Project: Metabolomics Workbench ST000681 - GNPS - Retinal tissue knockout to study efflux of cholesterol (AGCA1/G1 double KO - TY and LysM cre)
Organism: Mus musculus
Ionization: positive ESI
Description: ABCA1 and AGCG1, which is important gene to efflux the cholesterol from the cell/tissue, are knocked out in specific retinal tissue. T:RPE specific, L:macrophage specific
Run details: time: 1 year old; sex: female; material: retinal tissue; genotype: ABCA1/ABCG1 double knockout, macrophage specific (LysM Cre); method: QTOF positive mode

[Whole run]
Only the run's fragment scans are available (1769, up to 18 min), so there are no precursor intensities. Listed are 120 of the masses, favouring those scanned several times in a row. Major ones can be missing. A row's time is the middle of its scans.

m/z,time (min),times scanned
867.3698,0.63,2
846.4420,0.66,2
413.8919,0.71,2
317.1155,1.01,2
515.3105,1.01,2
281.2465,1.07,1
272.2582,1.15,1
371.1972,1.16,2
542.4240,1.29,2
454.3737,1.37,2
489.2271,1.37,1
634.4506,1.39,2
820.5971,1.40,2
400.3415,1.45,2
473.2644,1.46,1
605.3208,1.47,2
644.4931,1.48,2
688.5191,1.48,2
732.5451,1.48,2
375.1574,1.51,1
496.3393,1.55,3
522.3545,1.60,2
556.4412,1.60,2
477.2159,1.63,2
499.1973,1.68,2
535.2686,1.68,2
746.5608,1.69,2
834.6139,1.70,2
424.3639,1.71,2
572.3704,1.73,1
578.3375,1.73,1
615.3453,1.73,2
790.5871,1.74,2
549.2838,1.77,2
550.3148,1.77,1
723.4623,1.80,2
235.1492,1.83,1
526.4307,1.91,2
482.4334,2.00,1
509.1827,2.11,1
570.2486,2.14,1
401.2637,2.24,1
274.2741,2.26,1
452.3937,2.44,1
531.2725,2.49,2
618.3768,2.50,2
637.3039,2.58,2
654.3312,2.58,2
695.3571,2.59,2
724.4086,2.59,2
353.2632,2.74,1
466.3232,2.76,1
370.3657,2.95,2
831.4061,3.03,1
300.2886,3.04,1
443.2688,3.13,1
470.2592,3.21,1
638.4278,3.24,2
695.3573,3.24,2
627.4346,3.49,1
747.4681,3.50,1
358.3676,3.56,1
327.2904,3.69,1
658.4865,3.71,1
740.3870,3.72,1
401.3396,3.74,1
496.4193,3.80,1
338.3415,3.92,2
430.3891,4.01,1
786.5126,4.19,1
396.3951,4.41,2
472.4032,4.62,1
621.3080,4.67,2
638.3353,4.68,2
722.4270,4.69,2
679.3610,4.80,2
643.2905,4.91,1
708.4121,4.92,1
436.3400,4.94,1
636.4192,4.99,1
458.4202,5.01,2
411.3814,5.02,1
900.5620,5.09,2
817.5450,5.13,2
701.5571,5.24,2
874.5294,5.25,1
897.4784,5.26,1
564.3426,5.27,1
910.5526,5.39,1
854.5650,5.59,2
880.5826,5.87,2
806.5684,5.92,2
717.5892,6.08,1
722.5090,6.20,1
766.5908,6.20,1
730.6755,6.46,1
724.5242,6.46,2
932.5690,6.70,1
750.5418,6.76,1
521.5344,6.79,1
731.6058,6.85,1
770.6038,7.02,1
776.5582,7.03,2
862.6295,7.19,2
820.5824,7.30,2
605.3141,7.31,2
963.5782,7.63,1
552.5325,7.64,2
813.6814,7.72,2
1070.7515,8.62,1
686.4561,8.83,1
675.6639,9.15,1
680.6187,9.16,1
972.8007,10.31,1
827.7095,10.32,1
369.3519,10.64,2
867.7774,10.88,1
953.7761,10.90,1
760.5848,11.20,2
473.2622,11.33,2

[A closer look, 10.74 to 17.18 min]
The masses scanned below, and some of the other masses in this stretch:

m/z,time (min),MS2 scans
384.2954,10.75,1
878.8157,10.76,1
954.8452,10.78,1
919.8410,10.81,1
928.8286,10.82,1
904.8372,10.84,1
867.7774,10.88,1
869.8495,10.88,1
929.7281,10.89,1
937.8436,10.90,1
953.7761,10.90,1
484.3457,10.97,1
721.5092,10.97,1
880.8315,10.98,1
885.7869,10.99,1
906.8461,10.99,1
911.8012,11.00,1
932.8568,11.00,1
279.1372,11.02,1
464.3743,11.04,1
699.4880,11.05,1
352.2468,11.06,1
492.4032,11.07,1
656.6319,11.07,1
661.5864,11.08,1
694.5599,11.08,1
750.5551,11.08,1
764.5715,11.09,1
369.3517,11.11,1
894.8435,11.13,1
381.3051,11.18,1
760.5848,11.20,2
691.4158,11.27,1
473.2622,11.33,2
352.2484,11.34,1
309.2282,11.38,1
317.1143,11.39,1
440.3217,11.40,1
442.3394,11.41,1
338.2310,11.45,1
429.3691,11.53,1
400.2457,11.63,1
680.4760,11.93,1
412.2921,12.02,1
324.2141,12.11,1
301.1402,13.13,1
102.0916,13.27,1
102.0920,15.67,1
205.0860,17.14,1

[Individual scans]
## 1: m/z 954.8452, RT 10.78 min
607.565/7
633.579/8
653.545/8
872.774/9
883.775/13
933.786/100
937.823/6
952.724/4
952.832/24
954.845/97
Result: Ion formula C61H112NO6+; adduct and structure open.

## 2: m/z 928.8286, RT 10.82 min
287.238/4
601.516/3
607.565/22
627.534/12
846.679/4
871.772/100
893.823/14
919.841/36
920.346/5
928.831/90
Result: triacylglycerol; TG 56:4; C59H106O6; [M+NH4]+.
Fragment ions: 607.565 C39H75O4+; 627.534 C41H71O4+; 893.823 C59H107NO4+•; 928.831 precursor

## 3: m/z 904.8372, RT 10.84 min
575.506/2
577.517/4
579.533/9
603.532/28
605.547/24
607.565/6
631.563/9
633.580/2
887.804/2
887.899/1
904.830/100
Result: Best ion formula, uncertain: C57H110NO6+. This scan alone may not settle the call.

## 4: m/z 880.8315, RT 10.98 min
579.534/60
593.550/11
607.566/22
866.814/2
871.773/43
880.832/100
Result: Lipid: TG 52:0 (C55H106O6, [M+NH4]+).
Fragment ions: 579.534 C37H71O4+; 593.550 C38H73O4+; 607.566 C39H75O4+; 880.832 precursor

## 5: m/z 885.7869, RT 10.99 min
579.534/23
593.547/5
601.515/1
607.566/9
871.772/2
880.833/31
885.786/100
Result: Elutes with scan 4, and the two masses fit one molecule, C55H106O6, as [M+NH4]+ there and [M+Na]+ here. The ion is then C55H106NaO6+.
Fragment ions: 593.547 C36H74NaO4+; 601.515 C37H70NaO4+; 871.772 C54H104NaO6+ (loss of CH2); 885.786 precursor

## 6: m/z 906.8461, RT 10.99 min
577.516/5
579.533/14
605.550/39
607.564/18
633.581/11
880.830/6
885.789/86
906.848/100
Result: triacylglycerol; TG 54:1; C57H108O6; [M+NH4]+.
Fragment ions: 579.533 C37H71O4+; 605.550 C39H73O4+; 633.581 C41H77O4+; 906.848 precursor

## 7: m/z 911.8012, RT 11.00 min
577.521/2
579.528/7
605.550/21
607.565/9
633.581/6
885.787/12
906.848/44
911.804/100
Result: Elutes with scan 6, and together they fit one molecule, C57H108O6, as [M+NH4]+ there and [M+Na]+ here. That would make the ion C57H108NaO6+.

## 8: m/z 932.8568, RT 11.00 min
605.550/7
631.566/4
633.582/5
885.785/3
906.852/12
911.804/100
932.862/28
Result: Ion formula C59H114NO6+; adduct and structure open. Much of the strong signal is not assigned to this ion.

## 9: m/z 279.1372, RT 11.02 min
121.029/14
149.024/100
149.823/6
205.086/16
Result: Best ion formula, uncertain: C19H19O2+. This spectrum alone may not be enough to confirm it. Much of the strong signal is not assigned to this ion.

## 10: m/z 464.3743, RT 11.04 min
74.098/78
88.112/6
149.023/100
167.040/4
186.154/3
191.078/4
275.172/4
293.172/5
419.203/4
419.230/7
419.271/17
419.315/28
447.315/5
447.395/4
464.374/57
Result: Best ion formula, uncertain: C28H50NO4+. (p = 0.68). Class: Benzene and substituted derivatives.
Chance of each structure for C28H46O4 [M+NH4]+: Didecyl phthalate, CCCCCCCCCCOC(=O)c1ccccc1C(=O)OCCCCCCCCCC, p=26%; none of these, p=74%
Fragment ions: 149.023 C8H5O3+; 419.315 C26H43O4+ (loss of C2H7N); 464.374 precursor

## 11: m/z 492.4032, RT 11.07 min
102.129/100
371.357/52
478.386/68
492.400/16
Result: Best ion formula, uncertain: C30H54NO4+. (p = 0.50).
Fragment ions: 102.129 C6H16N+; 371.357 C26H45N+•

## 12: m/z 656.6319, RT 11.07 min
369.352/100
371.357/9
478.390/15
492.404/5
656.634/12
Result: [M+NH4]+ of CE 17:0, C44H78O2 (rule-based lipid annotation).
Fragment ions: 369.352 C27H45+; 656.634 precursor

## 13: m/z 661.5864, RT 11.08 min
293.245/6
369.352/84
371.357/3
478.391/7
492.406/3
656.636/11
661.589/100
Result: Elutes with scan 12, and the two masses fit one molecule, C44H78O2, as [M+NH4]+ there and [M+Na]+ here. Probably CE 17:0, C44H78O2, as [M+Na]+. This ion alone may not settle the call. (p = 0.86).
Fragment ions: 293.245 C17H34NaO2+; 661.589 precursor

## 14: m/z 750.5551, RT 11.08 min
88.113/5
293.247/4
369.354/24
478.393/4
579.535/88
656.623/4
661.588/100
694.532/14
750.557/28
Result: Candidate ion formulas, none certain: C40H82NO7P2+, score 0.54. Top candidate: [M+H]+ of C40H81NO7P2. Under C40H82NO7P2+: peaks explained: 694.532 C37H78NO6P2+, 579.535 C37H71O4+, 369.354 C27H45+, 88.113 C5H14N+.

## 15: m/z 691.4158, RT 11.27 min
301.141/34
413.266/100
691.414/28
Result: Best ion formula, uncertain: C40H60NaO8+. (p = 0.83).
Fragment ions: 301.141 C16H22NaO4+; 413.266 C24H38NaO4+; 691.414 precursor

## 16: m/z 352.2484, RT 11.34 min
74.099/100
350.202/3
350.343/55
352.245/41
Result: Best ion formula, uncertain: C20H34NO4+. This scan alone may not settle the call. Much of the strong signal is not assigned to this ion.

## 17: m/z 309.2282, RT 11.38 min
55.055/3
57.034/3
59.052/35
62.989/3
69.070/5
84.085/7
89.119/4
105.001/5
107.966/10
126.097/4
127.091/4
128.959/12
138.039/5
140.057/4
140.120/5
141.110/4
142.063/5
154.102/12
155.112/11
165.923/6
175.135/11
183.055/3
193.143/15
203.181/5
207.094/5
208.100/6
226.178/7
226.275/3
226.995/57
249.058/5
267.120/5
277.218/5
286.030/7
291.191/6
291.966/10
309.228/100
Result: Small ions: 69.070 C5H9+, 57.034 C3H5O+, 55.055 C4H7+.

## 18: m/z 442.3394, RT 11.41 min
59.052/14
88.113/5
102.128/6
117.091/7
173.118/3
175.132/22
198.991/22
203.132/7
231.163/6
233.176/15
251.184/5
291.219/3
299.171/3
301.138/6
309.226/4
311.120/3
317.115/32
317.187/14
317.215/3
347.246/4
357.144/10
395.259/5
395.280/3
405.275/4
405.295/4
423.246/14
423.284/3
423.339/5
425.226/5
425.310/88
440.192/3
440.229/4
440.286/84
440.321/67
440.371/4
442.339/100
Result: Small ions: 102.128 C6H16N+, 88.113 C5H14N+.

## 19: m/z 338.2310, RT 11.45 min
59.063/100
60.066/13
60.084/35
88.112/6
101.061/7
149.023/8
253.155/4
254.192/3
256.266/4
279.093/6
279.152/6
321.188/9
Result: Small ions: 101.061 C5H9O2+, 88.112 C5H14N+.

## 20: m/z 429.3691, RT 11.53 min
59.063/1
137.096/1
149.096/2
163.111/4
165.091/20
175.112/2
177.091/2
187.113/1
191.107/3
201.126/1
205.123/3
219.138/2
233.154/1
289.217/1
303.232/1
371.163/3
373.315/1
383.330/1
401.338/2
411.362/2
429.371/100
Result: Ion formula C29H49O2+; adduct and structure open. (p = 0.98). Class: Prenol lipids.
Chance of each structure for C29H48O2 [M+H]+: Cc1c(C)c2c(c(C)c1O)CCC(C)(C=CCC(C)CCCC(C)CCCC(C)C)O2, p=26%; none of these, p=74%
Fragment ions: 165.091 C10H13O2+; 175.112 C12H15O+; 177.091 C11H13O2+; 187.113 C13H15O+; 191.107 C12H15O2+; 205.123 C13H17O2+; 219.138 C14H19O2+; 233.154 C15H21O2+; 289.217 C19H29O2+; 303.232 C20H31O2+; 411.362 C29H47O+ (loss of H2O); 429.371 precursor

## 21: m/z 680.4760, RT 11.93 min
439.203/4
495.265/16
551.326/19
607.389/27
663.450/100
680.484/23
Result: Candidate ion formulas, none certain: C35H70NO9S+, score 0.49.

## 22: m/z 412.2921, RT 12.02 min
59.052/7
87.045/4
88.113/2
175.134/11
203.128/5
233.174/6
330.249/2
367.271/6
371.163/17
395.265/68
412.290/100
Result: Best ion formula, uncertain: C19H42NO8+. (p = 0.55).
Chance of each structure for C19H38O8 [M+NH4]+: CC(O)COC(C)COC(C)COC(C)COC(C)COC(C)COC=O (in silico), p=12%; none of these, p=88%
Fragment ions: 175.134 C9H19O3+; 203.128 C10H19O4+; 233.174 C12H25O4+; 367.271 C18H39O7+ (loss of CH3NO); 395.265 C19H39O8+ (loss of NH3); 412.290 precursor

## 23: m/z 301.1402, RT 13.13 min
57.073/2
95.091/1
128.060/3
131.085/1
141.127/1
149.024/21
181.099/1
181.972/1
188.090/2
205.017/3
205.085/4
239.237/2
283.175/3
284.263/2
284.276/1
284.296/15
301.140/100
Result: Tentatively Dibutyl phthalate, CCCCOC(=O)c1ccccc1C(=O)OCCCC or a related isomer (C16H22O4, [M+Na]+). (p = 0.60). Class: Benzene and substituted derivatives.
Chance of each structure for C16H22O4 [M+Na]+: Dibutyl phthalate, CCCCOC(=O)c1ccccc1C(=O)OCCCC, p=26%; Diisobutyl phthalate, CC(C)COC(=O)c1ccccc1C(=O)OCC(C)C, p=14%; Dibutyl terephthalate, CCCCOC(=O)c1ccc(C(=O)OCCCC)cc1, p=13%; bis(2-methylpropyl) benzene-1,4-dicarboxylate, CC(C)COC(=O)c1ccc(C(=O)OCC(C)C)cc1, p=4%; dibutyl benzene-1,3-dicarboxylate, CCCCOC(=O)c1cccc(C(=O)OCCCC)c1, p=3%; none of these, p=40%
Fragment ions: 149.024 C8H5O3+; 301.140 precursor

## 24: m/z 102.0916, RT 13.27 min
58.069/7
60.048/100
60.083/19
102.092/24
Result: Best ion formula, uncertain: C5H12NO+. Much of the strong signal is not assigned to this ion.

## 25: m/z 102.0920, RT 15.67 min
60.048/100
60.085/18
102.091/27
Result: Best ion formula, uncertain: C5H12NO+. Much of the strong signal is not assigned to this ion.

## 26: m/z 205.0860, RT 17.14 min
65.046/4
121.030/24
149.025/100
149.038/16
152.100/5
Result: [M+H-H2O]+ of C12H14O4; probably Monobutyl phthalate, CCCCOC(=O)c1ccccc1C(=O)O or a near isomer. (p = 0.84). Class: Benzene and substituted derivatives.
Chance of each structure for C12H14O4 [M+H-H2O]+: Monobutyl phthalate, CCCCOC(=O)c1ccccc1C(=O)O, p=40%; none of these, p=60%
Fragment ions: 121.030 C7H5O2+ (loss of C5H8O); 149.025 C8H5O3+ (loss of C4H8)

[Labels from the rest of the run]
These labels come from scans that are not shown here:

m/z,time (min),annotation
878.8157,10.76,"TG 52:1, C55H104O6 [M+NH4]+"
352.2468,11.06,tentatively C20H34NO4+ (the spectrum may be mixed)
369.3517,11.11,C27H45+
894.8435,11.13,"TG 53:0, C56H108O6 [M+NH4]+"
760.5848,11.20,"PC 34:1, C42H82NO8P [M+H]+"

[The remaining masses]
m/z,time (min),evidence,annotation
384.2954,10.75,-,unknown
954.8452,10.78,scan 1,probably C61H112NO6+
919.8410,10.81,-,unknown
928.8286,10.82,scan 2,"TG 56:4, C59H106O6 [M+NH4]+"
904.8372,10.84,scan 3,tentatively C57H110NO6+
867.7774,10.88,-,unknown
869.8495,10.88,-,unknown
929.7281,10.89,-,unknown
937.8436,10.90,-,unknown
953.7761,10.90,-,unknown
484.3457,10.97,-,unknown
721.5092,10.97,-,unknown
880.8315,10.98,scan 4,"TG 52:0, C55H106O6 [M+NH4]+"
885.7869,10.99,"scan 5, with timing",probably [M+Na]+ of the molecule that gives 880.8315 (TG 52:0)
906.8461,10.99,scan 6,"TG 54:1, C57H108O6 [M+NH4]+"
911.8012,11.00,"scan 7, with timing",probably [M+Na]+ of the molecule that gives 906.8461 (TG 54:1)
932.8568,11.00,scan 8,probably C59H114NO6+ (the spectrum may be mixed)
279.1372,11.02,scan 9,tentatively C19H19O2+ (the spectrum may be mixed)
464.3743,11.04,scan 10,tentatively C28H50NO4+
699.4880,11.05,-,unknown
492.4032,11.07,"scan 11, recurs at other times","tentatively C30H54NO4+ (perhaps background, or a peak's tail)"
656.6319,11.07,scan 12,"CE 17:0, C44H78O2 [M+NH4]+"
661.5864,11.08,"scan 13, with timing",probably [M+Na]+ of the molecule that gives 656.6319 (CE 17:0)
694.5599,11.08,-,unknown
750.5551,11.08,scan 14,unknown
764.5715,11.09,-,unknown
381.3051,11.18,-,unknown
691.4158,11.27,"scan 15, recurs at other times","tentatively C40H60NaO8+ (perhaps background, or a peak's tail)"
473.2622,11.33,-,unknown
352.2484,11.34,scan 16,tentatively C20H34NO4+ (the spectrum may be mixed)
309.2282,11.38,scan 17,unknown
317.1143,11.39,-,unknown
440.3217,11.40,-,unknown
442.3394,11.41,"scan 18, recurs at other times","unknown (perhaps background, or a peak's tail)"
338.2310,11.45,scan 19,unknown
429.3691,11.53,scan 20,C29H49O2+
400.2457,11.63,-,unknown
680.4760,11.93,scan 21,unknown
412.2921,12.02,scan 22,tentatively C19H42NO8+
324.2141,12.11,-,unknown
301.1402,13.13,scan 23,"tentatively Dibutyl phthalate or an isomer, C16H22O4 [M+Na]+, usually a lab contaminant"
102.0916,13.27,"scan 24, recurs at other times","tentatively C5H12NO+ (the spectrum may be mixed) (perhaps background, or a peak's tail)"
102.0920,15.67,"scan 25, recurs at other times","tentatively C5H12NO+ (the spectrum may be mixed) (perhaps background, or a peak's tail)"
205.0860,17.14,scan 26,"likely Monobutyl phthalate or an isomer, C12H14O4 [M+H-H2O]+, usually a lab contaminant"

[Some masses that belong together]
- At 10.98 min, 2 masses probably come from one molecule, TG 52:0 (C55H106O6): 880.8315 [M+NH4]+ and 885.7869 [M+Na]+.
- At 10.99 min, 2 masses probably come from one molecule, TG 54:1 (C57H108O6): 906.8461 [M+NH4]+ and 911.8012 [M+Na]+.
- At 11.07 min, 2 masses probably come from one molecule, CE 17:0 (C44H78O2): 656.6319 [M+NH4]+ and 661.5864 [M+Na]+.